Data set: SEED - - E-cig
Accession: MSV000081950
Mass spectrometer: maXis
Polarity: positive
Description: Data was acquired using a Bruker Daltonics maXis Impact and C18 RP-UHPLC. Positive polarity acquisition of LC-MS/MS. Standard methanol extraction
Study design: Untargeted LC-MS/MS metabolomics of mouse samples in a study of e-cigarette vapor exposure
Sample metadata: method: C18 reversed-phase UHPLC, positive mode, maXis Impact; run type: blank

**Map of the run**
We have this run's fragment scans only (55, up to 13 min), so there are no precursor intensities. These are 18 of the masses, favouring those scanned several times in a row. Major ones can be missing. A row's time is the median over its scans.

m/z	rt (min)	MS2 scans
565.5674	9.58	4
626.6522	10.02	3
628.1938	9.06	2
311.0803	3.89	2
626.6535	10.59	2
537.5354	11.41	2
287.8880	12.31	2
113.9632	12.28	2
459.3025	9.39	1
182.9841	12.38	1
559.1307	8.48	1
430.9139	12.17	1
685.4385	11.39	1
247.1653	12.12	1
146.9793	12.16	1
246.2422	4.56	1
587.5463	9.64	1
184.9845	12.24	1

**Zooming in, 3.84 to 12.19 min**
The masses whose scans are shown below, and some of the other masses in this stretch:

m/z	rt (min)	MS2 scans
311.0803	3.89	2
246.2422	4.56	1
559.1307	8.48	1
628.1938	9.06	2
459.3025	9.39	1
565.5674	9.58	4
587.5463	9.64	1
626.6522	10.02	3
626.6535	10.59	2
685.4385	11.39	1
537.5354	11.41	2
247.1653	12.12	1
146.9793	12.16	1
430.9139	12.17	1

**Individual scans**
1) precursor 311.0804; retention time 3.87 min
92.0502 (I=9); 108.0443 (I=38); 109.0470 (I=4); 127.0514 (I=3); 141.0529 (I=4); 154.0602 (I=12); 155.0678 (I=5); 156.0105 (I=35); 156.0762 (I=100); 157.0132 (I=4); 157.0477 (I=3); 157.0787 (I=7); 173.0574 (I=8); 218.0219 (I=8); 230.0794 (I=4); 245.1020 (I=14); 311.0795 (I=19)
Fragments: 245.1020 C12H13N4O2+, 156.0762 C6H10N3O2+, 156.0105 C6H6NO2S+, 108.0443 C6H6NO+. [M+H]+ of C12H14N4O4S, probably Sulfadimethoxine, COc1cc(NS(=O)(=O)c2ccc(N)cc2)nc(OC)n1. Confidence 0.79.
Candidates for C12H14N4O4S [M+H]+, with the chance of each:
  Sulfadimethoxine, COc1cc(NS(=O)(=O)c2ccc(N)cc2)nc(OC)n1: 0.79
  sulphamoprine, COc1cc(OC)nc(NS(=O)(=O)c2ccc(N)cc2)n1: 0.09
  Sulfadoxine, COc1ncnc(NS(=O)(=O)c2ccc(N)cc2)c1OC: 0.05
  none of these: 0.07

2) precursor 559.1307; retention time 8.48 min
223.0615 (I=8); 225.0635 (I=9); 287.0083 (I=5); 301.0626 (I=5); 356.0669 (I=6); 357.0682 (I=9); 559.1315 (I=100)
Likely siloxane background ion. This scan alone may not settle the call. Confidence 0.93.

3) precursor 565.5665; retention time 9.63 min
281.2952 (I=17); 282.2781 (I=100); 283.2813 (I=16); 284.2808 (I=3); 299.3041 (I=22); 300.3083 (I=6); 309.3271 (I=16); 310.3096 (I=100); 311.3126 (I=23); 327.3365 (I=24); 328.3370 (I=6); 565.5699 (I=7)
Assigned product ions: 327.3365 C20H43N2O+, 310.3096 C20H40NO+, 282.2781 C18H36NO+. [M+H]+ of C36H72N2O2; probably N-[2-(hexadecanoylamino)ethyl]octadecanamide, CCCCCCCCCCCCCCCCCC(=O)NCCNC(=O)CCCCCCCCCCCCCCC or a near isomer. Confidence 0.73.

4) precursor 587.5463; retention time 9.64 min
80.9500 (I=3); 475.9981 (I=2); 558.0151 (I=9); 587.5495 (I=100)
Elutes with scan 3, and the two masses fit one molecule, C36H72N2O2, as [M+H]+ there and [M+Na]+ here. The ion is then C36H72N2NaO2+.

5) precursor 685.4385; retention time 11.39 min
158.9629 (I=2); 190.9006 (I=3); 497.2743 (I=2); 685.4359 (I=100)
Ion formula probably C42H63NaO4P+. This ion alone may not settle the call.

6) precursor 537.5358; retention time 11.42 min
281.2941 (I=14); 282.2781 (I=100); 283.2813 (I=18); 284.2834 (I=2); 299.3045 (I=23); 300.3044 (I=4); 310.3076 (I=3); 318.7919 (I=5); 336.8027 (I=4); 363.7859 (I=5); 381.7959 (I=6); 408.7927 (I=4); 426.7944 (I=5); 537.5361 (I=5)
Tentatively N-[2-(hexadecanoylamino)ethyl]hexadecanamide, CCCCCCCCCCCCCCCC(=O)NCCNC(=O)CCCCCCCCCCCCCCC or a related isomer (C34H68N2O2, [M+H]+). This scan alone may not settle the call. Confidence 0.67.

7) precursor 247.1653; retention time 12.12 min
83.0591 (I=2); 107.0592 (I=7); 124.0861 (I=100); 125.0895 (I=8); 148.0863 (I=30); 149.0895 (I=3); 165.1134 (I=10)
Ion formula probably C12H19N6+. Confidence 0.74.

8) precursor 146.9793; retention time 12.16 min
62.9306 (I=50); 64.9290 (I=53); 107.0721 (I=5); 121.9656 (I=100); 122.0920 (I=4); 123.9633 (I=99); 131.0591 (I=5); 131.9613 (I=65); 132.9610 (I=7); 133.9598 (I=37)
Likely inorganic or metal-containing ion. Confidence 0.80.

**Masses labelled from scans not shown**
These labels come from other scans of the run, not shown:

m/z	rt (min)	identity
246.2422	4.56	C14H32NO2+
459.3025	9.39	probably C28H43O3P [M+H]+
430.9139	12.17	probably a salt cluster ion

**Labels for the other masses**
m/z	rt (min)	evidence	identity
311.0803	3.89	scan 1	likely Sulfadimethoxine, C12H14N4O4S [M+H]+, often an added standard
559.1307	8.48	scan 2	probably a siloxane background ion
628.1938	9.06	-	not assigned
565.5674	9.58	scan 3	likely N-[2-(hexadecanoylamino)ethyl]octadecanamide or an isomer, C36H72N2O2 [M+H]+, usually a lab contaminant
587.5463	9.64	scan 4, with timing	probably [M+Na]+ of the molecule that gives 565.5674 (likely N-[2-(hexadecanoylamino)ethyl]octadecanamide or an isomer), usually a lab contaminant
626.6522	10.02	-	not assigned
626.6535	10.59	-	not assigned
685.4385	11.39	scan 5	tentatively C42H63NaO4P+
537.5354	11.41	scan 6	tentatively N-[2-(hexadecanoylamino)ethyl]hexadecanamide or an isomer, C34H68N2O2 [M+H]+, usually a lab contaminant
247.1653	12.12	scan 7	tentatively C12H19N6+
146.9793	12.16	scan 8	probably an inorganic or metal-containing ion

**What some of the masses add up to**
- At 9.58 min, 2 masses probably come from one molecule, likely N-[2-(hexadecanoylamino)ethyl]octadecanamide or an isomer (C36H72N2O2), usually a lab contaminant: 565.5674 [M+H]+ and 587.5463 [M+Na]+.